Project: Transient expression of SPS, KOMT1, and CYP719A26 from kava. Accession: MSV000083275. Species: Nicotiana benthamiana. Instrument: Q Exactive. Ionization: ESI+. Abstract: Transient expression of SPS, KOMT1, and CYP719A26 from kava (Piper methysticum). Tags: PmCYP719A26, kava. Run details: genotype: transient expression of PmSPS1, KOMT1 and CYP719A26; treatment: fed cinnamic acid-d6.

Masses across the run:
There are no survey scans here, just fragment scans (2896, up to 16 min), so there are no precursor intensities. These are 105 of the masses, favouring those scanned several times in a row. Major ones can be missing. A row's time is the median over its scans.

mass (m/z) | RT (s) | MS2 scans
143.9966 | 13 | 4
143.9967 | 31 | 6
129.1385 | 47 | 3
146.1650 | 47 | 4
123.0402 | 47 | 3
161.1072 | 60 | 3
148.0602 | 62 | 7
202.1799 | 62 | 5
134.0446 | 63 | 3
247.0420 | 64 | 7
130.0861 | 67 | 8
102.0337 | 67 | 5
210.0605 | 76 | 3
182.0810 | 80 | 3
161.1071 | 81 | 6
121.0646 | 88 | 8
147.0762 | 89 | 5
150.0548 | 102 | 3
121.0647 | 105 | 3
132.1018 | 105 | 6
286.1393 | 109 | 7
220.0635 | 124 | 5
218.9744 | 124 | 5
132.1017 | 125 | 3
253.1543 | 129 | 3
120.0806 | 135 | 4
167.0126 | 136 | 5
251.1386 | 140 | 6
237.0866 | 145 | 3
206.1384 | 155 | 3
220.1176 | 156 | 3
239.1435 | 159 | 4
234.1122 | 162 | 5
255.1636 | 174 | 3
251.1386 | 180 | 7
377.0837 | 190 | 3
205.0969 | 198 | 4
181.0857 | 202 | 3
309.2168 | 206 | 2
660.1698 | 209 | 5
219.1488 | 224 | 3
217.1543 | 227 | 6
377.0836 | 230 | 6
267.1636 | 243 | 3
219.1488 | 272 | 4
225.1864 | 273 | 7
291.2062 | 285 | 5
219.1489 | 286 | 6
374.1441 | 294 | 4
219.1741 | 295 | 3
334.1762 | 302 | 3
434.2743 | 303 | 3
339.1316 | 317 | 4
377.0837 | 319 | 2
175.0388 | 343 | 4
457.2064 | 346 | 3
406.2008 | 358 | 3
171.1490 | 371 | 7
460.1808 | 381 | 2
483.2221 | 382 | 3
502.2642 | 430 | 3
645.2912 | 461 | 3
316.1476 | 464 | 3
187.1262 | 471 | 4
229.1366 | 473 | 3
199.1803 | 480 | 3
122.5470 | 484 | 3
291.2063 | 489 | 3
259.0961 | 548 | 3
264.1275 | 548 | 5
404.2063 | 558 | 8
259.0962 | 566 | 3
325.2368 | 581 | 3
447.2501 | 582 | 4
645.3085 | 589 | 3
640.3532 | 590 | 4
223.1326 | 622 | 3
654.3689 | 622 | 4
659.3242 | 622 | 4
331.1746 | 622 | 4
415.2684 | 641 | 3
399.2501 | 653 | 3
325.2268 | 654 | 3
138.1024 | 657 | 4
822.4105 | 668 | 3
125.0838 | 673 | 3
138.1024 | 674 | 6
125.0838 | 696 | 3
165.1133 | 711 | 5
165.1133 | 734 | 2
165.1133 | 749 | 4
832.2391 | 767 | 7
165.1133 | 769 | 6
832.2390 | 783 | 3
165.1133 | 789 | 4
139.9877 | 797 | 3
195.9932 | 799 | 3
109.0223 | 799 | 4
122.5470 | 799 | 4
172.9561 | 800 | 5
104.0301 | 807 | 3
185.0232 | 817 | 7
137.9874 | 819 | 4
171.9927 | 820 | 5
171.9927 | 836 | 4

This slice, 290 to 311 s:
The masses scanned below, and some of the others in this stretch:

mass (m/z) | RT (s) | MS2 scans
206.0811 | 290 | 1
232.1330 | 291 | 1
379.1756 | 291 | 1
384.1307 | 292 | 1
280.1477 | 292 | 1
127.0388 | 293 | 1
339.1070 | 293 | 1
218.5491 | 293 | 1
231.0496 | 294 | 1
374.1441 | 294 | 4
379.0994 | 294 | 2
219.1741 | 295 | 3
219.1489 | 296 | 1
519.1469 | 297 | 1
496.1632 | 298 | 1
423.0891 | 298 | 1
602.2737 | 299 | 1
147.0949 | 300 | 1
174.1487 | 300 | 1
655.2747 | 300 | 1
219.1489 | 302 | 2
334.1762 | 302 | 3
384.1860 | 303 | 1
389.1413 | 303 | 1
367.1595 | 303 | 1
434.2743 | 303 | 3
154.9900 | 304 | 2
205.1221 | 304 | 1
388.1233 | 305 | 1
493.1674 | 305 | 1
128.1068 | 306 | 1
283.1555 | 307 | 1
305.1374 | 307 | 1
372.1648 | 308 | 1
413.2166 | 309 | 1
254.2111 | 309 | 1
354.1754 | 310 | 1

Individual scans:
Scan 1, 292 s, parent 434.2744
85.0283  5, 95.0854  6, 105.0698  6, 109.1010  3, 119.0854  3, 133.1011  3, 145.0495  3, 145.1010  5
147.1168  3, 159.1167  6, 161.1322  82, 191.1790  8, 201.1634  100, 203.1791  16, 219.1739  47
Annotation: Ion C21H40NO8+, likely [M+NH4]+ of C21H36O8; structure open. Confidence 0.99. Class: Prenol lipids.
Assigned peaks:
- 219.1739 C15H23O+
- 203.1791 C15H23+
- 201.1634 C15H21+
- 191.1790 C14H23+
- 161.1322 C12H17+
- 159.1167 C12H15+
- 145.1010 C11H13+
- 105.0698 C8H9+
- 95.0854 C7H11+
- 85.0283 C4H5O2+

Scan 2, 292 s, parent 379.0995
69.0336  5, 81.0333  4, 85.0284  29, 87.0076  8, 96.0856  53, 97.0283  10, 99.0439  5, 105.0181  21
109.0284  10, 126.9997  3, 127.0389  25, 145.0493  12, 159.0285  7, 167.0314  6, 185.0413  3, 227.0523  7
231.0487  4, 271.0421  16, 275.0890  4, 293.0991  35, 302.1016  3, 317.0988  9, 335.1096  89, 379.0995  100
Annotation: Ion C16H20NaO9+, likely [M+Na]+ of C16H20O9; structure open. Confidence 0.99.
Structure candidates for C16H20O9 [M+Na]+, most likely first:
- O=C(O)CC(=O)OCC1OC(OCc2ccccc2)C(O)C(O)C1O: 0.44
- Cc1ccc(OC2OC(COC(=O)CC(=O)O)C(O)C(O)C2O)cc1 (in silico): 0.04
- other: 0.52
Assigned peaks:
- 379.0995 C16H20NaO9+ precursor
- 335.1096 C15H20NaO7+
- 317.0988 C15H18NaO6+
- 293.0991 C13H18NaO6+
- 275.0890 C13H16NaO5+
- 271.0421 C9H12NaO8+
- 231.0487 C9H11O7+
- 227.0523 C8H12NaO6+
- 167.0314 C6H8NaO4+
- 159.0285 C6H7O5+
- 145.0493 C6H9O4+
- 127.0389 C6H7O3+
- 109.0284 C6H5O2+
- 105.0181 C3H5O4+
- 99.0439 C5H7O2+
- 97.0283 C5H5O2+
- 87.0076 C3H3O3+
- 85.0284 C4H5O2+
- 81.0333 C5H5O+
- 69.0336 C4H5O+

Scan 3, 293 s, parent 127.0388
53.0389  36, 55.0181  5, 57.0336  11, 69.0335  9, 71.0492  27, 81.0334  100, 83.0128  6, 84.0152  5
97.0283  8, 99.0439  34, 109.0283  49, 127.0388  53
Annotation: Ion formula C6H7O3+; adduct and structure open. Possibly formed in the source. Confidence 1.00.
Assigned peaks:
- 127.0388 C6H7O3+ precursor
- 109.0283 C6H5O2+
- 99.0439 C5H7O2+
- 97.0283 C5H5O2+
- 83.0128 C4H3O2+
- 81.0334 C5H5O+
- 71.0492 C4H7O+
- 69.0335 C4H5O+
- 57.0336 C3H5O+
- 55.0181 C3H3O+
- 53.0389 C4H5+

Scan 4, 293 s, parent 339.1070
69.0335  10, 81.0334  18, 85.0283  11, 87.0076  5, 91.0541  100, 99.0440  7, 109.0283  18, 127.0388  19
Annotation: Appears at about the same time as scan 2, and the two masses fit one molecule, C16H20O9, as [M+Na]+ there and [M+H-H2O]+ here. So this ion is probably C16H19O8+.
Assigned peaks:
- 127.0388 C6H7O3+
- 109.0283 C6H5O2+
- 99.0440 C5H7O2+
- 91.0541 C7H7+
- 87.0076 C3H3O3+
- 85.0283 C4H5O2+
- 81.0334 C5H5O+
- 69.0335 C4H5O+

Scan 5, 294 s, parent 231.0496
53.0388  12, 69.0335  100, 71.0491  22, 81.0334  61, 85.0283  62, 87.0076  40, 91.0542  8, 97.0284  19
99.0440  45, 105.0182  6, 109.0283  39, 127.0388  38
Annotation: Ion formula C9H11O7+; adduct and structure open. Confidence 0.99.
Assigned peaks:
- 127.0388 C6H7O3+
- 109.0283 C6H5O2+
- 105.0182 C3H5O4+
- 99.0440 C5H7O2+
- 97.0284 C5H5O2+
- 91.0542 C7H7+
- 87.0076 C3H3O3+
- 85.0283 C4H5O2+
- 81.0334 C5H5O+
- 71.0491 C4H7O+
- 69.0335 C4H5O+
- 53.0388 C4H5+

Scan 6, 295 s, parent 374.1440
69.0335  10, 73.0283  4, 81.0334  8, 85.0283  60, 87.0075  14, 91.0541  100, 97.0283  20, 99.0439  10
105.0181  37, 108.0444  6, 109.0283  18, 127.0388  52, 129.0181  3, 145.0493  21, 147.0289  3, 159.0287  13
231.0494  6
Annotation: Appears at about the same time as scan 2, and the two masses fit one molecule, C16H20O9, as [M+Na]+ there and [M+NH4]+ here. Tentatively O=C(O)CC(=O)OCC1OC(OCc2ccccc2)C(O)C(O)C1O or a related isomer (C16H20O9, [M+NH4]+). Confidence 0.56. Class: Organooxygen compounds.
Assigned peaks:
- 231.0494 C9H11O7+
- 159.0287 C6H7O5+
- 145.0493 C6H9O4+
- 127.0388 C6H7O3+
- 109.0283 C6H5O2+
- 105.0181 C3H5O4+
- 99.0439 C5H7O2+
- 97.0283 C5H5O2+
- 91.0541 C7H7+
- 87.0075 C3H3O3+
- 85.0283 C4H5O2+
- 81.0334 C5H5O+
- 73.0283 C3H5O2+
- 69.0335 C4H5O+

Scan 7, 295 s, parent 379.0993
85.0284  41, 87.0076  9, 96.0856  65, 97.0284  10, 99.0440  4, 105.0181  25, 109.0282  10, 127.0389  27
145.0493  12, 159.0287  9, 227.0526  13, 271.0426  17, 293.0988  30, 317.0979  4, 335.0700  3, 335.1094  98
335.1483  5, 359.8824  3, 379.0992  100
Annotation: Appears at about the same time as scan 6, and together they fit one molecule, C16H20O9, as [M+NH4]+ there and [M+Na]+ here. So this ion is probably C16H20NaO9+.
Structure candidates for C16H20O9 [M+Na]+, most likely first:
- O=C(O)CC(=O)OCC1OC(OCc2ccccc2)C(O)C(O)C1O: 0.44
- Cc1ccc(OC2OC(COC(=O)CC(=O)O)C(O)C(O)C2O)cc1 (in silico): 0.04
- other: 0.52
Assigned peaks:
- 379.0992 C16H20NaO9+ precursor
- 335.1094 C15H20NaO7+
- 293.0988 C13H18NaO6+
- 271.0426 C9H12NaO8+
- 227.0526 C8H12NaO6+
- 159.0287 C6H7O5+
- 145.0493 C6H9O4+
- 127.0389 C6H7O3+
- 109.0282 C6H5O2+
- 105.0181 C3H5O4+
- 97.0284 C5H5O2+
- 87.0076 C3H3O3+
- 85.0284 C4H5O2+

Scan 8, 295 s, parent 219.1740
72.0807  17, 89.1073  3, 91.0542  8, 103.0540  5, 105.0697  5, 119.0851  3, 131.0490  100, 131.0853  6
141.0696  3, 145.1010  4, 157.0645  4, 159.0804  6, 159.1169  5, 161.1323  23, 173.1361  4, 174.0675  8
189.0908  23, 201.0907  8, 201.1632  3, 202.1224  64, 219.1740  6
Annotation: Best ion formula, uncertain: C15H23O+. A better scan would help confirm this. Some main peaks are unassigned, so the spectrum may be mixed.

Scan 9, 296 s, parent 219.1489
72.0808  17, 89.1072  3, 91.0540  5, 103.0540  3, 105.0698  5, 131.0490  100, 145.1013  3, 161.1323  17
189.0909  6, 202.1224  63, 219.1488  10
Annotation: Tentatively Cinnamoyl putrescin, NCCCCNC(=O)C=Cc1ccccc1 or a related isomer (C13H18N2O, [M+H]+). Confidence 0.61. Class: Cinnamic acids and derivatives.
Structure candidates for C13H18N2O [M+H]+, most likely first:
- Cinnamoyl putrescin, NCCCCNC(=O)C=Cc1ccccc1: 0.48
- other: 0.52
Assigned peaks:
- 219.1488 C13H19N2O+ precursor
- 202.1224 C13H16NO+
- 161.1323 C12H17+
- 131.0490 C9H7O+
- 105.0698 C8H9+
- 91.0540 C7H7+
- 72.0808 C4H10N+

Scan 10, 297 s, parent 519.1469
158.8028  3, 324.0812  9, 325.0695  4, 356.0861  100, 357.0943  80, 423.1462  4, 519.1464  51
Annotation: Ion C23H28NaO12+, likely [M+Na]+ of C23H28O12; structure open. Confidence 0.97.
Assigned peaks:
- 519.1464 C23H28NaO12+ precursor
- 357.0943 C17H18NaO7+
- 356.0861 C17H17NaO7+•

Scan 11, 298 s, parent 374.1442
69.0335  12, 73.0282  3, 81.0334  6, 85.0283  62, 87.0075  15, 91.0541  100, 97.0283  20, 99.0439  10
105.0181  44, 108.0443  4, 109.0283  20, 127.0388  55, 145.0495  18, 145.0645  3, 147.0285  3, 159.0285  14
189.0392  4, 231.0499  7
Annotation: Appears at about the same time as scan 2, and together they fit one molecule, C16H20O9, as [M+Na]+ there and [M+NH4]+ here. Tentatively O=C(O)CC(=O)OCC1OC(OCc2ccccc2)C(O)C(O)C1O or a related isomer (C16H20O9, [M+NH4]+). Confidence 0.56. Class: Organooxygen compounds.
Assigned peaks:
- 231.0499 C9H11O7+
- 189.0392 C7H9O6+
- 159.0285 C6H7O5+
- 145.0495 C6H9O4+
- 127.0388 C6H7O3+
- 109.0283 C6H5O2+
- 105.0181 C3H5O4+
- 99.0439 C5H7O2+
- 97.0283 C5H5O2+
- 91.0541 C7H7+
- 87.0075 C3H3O3+
- 85.0283 C4H5O2+
- 81.0334 C5H5O+
- 69.0335 C4H5O+

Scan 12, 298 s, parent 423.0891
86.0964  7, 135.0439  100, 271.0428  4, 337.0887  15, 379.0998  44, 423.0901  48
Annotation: Ion C17H20NaO11+, likely [M+Na]+ of C17H20O11; structure open. Confidence 0.92.
Structure candidates for C17H20O11 [M+Na]+, most likely first:
- O=C(O)CC(=O)OCC1OC(OCc2ccc3c(c2)OCO3)C(O)C(O)C1O (in silico): 0.18
- other: 0.82
Assigned peaks:
- 423.0901 C17H20NaO11+ precursor
- 379.0998 C16H20NaO9+
- 337.0887 C14H18NaO8+
- 135.0439 C8H7O2+

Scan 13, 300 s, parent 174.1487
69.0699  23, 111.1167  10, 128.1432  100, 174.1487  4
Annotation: Ion C9H20NO2+, likely [M+H]+ of C9H19NO2; structure open. Confidence 0.99. Class: Carboxylic acids and derivatives.
Structure candidates for C9H19NO2 [M+H]+, most likely first:
- 2-Amino-7-methyloctanoic acid, CC(C)CCCCC(N)C(=O)O: 0.07
- 2-Aminononanoic acid, CCCCCCCC(N)C(=O)O: 0.06
- other: 0.87
Assigned peaks:
- 174.1487 C9H20NO2+ precursor
- 128.1432 C8H18N+
- 111.1167 C8H15+
- 69.0699 C5H9+

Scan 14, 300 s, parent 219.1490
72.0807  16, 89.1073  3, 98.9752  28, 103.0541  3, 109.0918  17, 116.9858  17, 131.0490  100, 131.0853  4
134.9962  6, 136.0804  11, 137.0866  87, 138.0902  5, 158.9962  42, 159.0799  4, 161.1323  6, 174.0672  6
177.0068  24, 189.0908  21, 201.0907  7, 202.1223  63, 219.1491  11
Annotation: Tentatively Cinnamoyl putrescin, NCCCCNC(=O)C=Cc1ccccc1 or a related isomer (C13H18N2O, [M+H]+). Some main peaks are unassigned, so the spectrum may be mixed.

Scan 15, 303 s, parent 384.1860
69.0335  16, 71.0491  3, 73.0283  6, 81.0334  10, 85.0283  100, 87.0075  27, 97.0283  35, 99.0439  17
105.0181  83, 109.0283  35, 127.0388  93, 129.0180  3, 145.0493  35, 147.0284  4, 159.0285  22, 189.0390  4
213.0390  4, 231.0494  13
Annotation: Ion C15H30NO10+, likely [M+NH4]+ of C15H26O10; structure open. Confidence 1.00. Class: Organooxygen compounds.
Structure candidates for C15H26O10 [M+NH4]+, most likely first:
- CCCCOCCOC1OC(COC(=O)CC(=O)O)C(O)C(O)C1O (in silico): 0.19
- other: 0.81
Assigned peaks:
- 189.0390 C7H9O6+
- 159.0285 C6H7O5+
- 145.0493 C6H9O4+
- 127.0388 C6H7O3+
- 109.0283 C6H5O2+
- 105.0181 C3H5O4+
- 99.0439 C5H7O2+
- 97.0283 C5H5O2+
- 87.0075 C3H3O3+
- 85.0283 C4H5O2+
- 81.0334 C5H5O+
- 73.0283 C3H5O2+
- 69.0335 C4H5O+

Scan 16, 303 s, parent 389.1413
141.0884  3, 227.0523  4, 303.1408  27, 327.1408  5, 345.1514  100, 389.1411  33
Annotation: Comes out with scan 15, and together they fit one molecule, C15H26O10, as [M+NH4]+ there and [M+Na]+ here. That would make the ion C15H26NaO10+.
Assigned peaks:
- 389.1411 C15H26NaO10+ precursor
- 345.1514 C14H26NaO8+
- 327.1408 C14H24NaO7+
- 303.1408 C12H24NaO7+

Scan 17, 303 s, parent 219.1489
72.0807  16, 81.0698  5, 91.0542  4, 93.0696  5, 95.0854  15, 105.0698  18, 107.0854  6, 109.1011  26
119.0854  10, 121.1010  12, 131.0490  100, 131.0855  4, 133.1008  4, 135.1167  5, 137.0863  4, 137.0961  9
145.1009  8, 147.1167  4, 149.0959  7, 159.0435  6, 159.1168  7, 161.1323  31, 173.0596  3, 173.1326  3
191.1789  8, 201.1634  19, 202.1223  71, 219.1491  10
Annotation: Tentatively Cinnamoyl putrescin, NCCCCNC(=O)C=Cc1ccccc1 or a related isomer (C13H18N2O, [M+H]+). Confidence 0.60. Class: Cinnamic acids and derivatives.
Structure candidates for C13H18N2O [M+H]+, most likely first:
- Cinnamoyl putrescin, NCCCCNC(=O)C=Cc1ccccc1: 0.47
- other: 0.53
Assigned peaks:
- 219.1491 C13H19N2O+ precursor
- 202.1223 C13H16NO+
- 161.1323 C12H17+
- 159.1168 C12H15+
- 149.0959 C10H13O+
- 147.1167 C11H15+
- 145.1009 C11H13+
- 137.0961 C9H13O+
- 135.1167 C10H15+
- 131.0490 C9H7O+
- 121.1010 C9H13+
- 119.0854 C9H11+
- 109.1011 C8H13+
- 107.0854 C8H11+
- 105.0698 C8H9+
- 95.0854 C7H11+
- 93.0696 C7H9+
- 91.0542 C7H7+
- 81.0698 C6H9+
- 72.0807 C4H10N+

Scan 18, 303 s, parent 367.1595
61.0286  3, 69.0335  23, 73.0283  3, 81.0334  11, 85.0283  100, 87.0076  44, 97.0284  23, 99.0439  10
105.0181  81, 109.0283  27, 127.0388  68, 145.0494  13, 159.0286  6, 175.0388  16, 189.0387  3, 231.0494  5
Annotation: Elutes with scan 15, and together they fit one molecule, C15H26O10, as [M+NH4]+ there and [M+H]+ here. The ion is then C15H27O10+.
Structure candidates for C15H26O10 [M+H]+, most likely first:
- CCCCOCCOC1OC(COC(=O)CC(=O)O)C(O)C(O)C1O (in silico): 0.15
- other: 0.85
Assigned peaks:
- 175.0388 C10H7O3+
- 159.0286 C6H7O5+
- 145.0494 C6H9O4+
- 127.0388 C6H7O3+
- 109.0283 C6H5O2+
- 105.0181 C3H5O4+
- 99.0439 C5H7O2+
- 97.0284 C5H5O2+
- 87.0076 C3H3O3+
- 85.0283 C4H5O2+
- 81.0334 C5H5O+
- 69.0335 C4H5O+

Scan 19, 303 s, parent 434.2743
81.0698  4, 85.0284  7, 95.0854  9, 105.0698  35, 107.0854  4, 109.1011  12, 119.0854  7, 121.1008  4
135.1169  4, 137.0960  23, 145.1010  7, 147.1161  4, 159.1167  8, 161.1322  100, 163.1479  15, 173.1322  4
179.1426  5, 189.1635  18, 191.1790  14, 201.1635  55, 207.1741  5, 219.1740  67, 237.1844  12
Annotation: Ion C21H40NO8+, likely [M+NH4]+ of C21H36O8; structure open. Confidence 0.99. Class: Prenol lipids.
Assigned peaks:
- 237.1844 C15H25O2+
- 219.1740 C15H23O+
- 207.1741 C14H23O+
- 201.1635 C15H21+
- 191.1790 C14H23+
- 189.1635 C14H21+
- 179.1426 C12H19O+
- 163.1479 C12H19+
- 161.1322 C12H17+
- 159.1167 C12H15+
- 145.1010 C11H13+
- 137.0960 C9H13O+
- 119.0854 C9H11+
- 109.1011 C8H13+
- 107.0854 C8H11+
- 105.0698 C8H9+
- 95.0854 C7H11+
- 85.0284 C4H5O2+

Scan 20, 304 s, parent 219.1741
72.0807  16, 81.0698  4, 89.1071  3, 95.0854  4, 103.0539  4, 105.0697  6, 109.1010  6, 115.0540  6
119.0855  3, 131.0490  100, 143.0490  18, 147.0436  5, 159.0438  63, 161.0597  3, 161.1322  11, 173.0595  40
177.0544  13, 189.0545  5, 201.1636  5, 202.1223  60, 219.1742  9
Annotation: Ion C15H23O+, likely [M+H]+ of C15H22O; structure open. Some main peaks are unassigned, so the spectrum may be mixed.

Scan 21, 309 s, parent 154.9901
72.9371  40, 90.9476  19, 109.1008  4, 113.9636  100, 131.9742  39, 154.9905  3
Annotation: Reads as inorganic or metal-containing ion. Confidence 0.80.

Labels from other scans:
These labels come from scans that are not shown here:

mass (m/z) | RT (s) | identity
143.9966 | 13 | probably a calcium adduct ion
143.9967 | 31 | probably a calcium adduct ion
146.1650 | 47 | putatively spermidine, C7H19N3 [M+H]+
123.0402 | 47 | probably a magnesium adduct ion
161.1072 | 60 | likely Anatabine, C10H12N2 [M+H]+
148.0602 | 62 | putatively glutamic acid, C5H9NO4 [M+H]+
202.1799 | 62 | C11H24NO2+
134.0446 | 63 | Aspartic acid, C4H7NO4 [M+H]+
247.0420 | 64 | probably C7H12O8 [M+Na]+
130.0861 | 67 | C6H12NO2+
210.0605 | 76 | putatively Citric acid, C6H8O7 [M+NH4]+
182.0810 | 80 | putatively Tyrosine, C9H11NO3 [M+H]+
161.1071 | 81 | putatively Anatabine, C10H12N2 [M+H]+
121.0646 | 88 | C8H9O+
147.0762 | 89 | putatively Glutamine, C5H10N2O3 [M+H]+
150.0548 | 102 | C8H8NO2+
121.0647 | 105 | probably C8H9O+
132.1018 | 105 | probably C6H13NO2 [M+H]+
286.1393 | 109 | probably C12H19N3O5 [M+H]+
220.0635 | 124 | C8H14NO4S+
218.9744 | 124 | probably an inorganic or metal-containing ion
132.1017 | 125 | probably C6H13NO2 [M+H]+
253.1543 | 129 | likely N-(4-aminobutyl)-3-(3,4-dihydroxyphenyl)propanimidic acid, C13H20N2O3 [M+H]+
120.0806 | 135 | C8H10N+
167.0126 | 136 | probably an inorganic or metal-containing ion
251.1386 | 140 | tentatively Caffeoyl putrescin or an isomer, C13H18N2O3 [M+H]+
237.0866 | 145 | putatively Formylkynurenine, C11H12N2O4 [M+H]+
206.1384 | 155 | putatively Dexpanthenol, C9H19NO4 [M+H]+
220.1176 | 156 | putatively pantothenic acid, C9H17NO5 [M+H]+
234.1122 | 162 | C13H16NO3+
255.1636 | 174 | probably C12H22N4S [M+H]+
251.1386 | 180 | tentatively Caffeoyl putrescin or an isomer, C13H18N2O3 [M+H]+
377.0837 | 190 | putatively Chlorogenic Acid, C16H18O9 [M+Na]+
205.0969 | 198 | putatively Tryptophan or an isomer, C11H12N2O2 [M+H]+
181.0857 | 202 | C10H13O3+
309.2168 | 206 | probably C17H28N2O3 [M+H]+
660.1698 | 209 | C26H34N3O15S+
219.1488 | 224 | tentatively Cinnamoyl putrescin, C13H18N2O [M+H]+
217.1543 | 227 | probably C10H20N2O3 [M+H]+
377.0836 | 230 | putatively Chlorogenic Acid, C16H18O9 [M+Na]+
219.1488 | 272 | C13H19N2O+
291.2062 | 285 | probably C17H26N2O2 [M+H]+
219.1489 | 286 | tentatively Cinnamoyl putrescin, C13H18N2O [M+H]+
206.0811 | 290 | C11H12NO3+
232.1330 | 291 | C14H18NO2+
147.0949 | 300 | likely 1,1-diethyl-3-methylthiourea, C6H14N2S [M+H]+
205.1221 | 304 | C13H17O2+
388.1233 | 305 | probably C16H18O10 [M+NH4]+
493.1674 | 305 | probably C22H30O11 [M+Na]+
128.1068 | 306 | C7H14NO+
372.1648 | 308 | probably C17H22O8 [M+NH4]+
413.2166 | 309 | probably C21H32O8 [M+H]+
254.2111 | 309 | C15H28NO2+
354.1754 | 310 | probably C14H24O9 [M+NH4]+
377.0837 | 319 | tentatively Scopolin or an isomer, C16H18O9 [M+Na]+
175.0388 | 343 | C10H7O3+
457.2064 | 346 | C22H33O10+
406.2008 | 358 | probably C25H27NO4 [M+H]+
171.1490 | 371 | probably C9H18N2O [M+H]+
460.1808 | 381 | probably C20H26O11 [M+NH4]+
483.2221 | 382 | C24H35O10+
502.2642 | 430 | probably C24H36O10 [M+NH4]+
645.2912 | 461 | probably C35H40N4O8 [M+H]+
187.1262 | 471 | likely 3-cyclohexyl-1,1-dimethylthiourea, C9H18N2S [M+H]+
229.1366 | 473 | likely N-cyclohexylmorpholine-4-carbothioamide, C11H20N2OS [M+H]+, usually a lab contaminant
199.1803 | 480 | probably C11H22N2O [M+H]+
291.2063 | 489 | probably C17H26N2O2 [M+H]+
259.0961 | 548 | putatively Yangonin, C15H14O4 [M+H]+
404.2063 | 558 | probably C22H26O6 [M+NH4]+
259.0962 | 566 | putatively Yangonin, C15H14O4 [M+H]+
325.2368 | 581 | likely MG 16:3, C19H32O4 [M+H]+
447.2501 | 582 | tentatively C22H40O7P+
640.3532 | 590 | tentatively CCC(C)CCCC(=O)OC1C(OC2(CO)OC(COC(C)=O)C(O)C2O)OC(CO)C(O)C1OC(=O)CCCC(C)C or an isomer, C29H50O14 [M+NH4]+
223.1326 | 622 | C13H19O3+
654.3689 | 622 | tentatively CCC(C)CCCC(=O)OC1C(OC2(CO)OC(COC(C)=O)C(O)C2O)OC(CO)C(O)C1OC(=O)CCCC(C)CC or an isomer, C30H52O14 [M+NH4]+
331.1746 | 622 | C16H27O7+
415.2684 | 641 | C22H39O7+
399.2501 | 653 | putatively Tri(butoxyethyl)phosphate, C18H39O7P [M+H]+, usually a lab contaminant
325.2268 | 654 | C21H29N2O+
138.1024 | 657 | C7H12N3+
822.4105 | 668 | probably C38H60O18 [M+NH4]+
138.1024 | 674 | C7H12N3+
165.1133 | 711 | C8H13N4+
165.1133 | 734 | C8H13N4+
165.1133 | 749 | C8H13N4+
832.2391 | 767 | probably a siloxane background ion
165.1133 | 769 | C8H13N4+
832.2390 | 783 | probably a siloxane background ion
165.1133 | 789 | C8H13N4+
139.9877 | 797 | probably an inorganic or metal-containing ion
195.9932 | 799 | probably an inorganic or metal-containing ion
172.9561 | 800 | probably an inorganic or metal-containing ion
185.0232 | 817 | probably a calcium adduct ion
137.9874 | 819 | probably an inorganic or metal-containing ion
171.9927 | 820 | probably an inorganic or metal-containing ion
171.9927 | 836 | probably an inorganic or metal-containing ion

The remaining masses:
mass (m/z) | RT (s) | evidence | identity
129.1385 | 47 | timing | probably [M+H-NH3]+ of the molecule that gives 146.1650 (putatively spermidine)
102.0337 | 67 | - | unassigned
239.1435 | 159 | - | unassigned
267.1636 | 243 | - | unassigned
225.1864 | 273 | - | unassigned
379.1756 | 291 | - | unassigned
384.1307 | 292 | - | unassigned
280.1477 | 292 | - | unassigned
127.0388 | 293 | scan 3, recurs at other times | C6H7O3+ (perhaps background, or a peak's tail)
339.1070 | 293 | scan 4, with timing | probably [M+H-H2O]+ of the molecule that gives 374.1441 (tentatively O=C(O)CC(=O)OCC1OC(OCc2ccccc2)C(O)C(O)C1O or an isomer)
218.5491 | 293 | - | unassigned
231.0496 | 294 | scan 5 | C9H11O7+
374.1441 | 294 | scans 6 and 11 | tentatively O=C(O)CC(=O)OCC1OC(OCc2ccccc2)C(O)C(O)C1O or an isomer, C16H20O9 [M+NH4]+
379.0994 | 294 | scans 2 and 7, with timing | probably [M+Na]+ of the molecule that gives 374.1441 (tentatively O=C(O)CC(=O)OCC1OC(OCc2ccccc2)C(O)C(O)C1O or an isomer)
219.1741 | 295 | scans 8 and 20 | probably C15H22O [M+H]+ (the spectrum may be mixed)
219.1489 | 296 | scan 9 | tentatively Cinnamoyl putrescin or an isomer, C13H18N2O [M+H]+
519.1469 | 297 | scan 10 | probably C23H28O12 [M+Na]+
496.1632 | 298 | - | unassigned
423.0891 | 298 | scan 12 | probably C17H20O11 [M+Na]+
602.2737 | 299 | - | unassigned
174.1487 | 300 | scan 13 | probably C9H19NO2 [M+H]+
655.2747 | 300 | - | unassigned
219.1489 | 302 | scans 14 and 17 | tentatively Cinnamoyl putrescin or an isomer, C13H18N2O [M+H]+ (the spectrum may be mixed)
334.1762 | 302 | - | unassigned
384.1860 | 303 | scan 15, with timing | probably [M+NH4]+ of the molecule that gives 367.1595 (C15H26O10)
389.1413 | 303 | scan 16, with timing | probably [M+Na]+ of the molecule that gives 367.1595 (C15H26O10)
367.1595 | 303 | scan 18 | probably C15H26O10 [M+H]+
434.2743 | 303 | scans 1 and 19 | probably C21H36O8 [M+NH4]+
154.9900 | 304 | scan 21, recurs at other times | probably an inorganic or metal-containing ion (perhaps background, or a peak's tail)
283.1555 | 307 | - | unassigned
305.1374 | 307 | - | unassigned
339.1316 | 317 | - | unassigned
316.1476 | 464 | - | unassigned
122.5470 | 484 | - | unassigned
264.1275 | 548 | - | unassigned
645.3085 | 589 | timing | probably [M+Na]+ of the molecule that gives 640.3532 (C29H50O14)
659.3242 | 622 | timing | probably [M+Na]+ of the molecule that gives 654.3689 (C30H52O14)
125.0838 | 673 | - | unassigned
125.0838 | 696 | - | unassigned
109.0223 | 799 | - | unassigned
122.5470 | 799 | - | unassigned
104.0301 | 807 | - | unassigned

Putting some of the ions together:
- At 47 s, 2 masses probably come from one molecule, putatively spermidine (C7H19N3): 146.1650 [M+H]+ and 129.1385 [M+H-NH3]+.
- At 294 s, 3 masses probably come from one molecule, tentatively O=C(O)CC(=O)OCC1OC(OCc2ccccc2)C(O)C(O)C1O or an isomer (C16H20O9): 374.1441 [M+NH4]+, 379.0994 [M+Na]+ and 339.1070 [M+H-H2O]+.
- At 303 s, 3 masses probably come from one molecule, C15H26O10: 367.1595 [M+H]+, 389.1413 [M+Na]+ and 384.1860 [M+NH4]+.
- At 590 s, 2 masses probably come from one molecule, tentatively CCC(C)CCCC(=O)OC1C(OC2(CO)OC(COC(C)=O)C(O)C2O)OC(CO)C(O)C1OC(=O)CCCC(C)C or an isomer (C29H50O14): 640.3532 [M+NH4]+ and 645.3085 [M+Na]+.
- At 622 s, 2 masses probably come from one molecule, tentatively CCC(C)CCCC(=O)OC1C(OC2(CO)OC(COC(C)=O)C(O)C2O)OC(CO)C(O)C1OC(=O)CCCC(C)CC or an isomer (C30H52O14): 654.3689 [M+NH4]+ and 659.3242 [M+Na]+.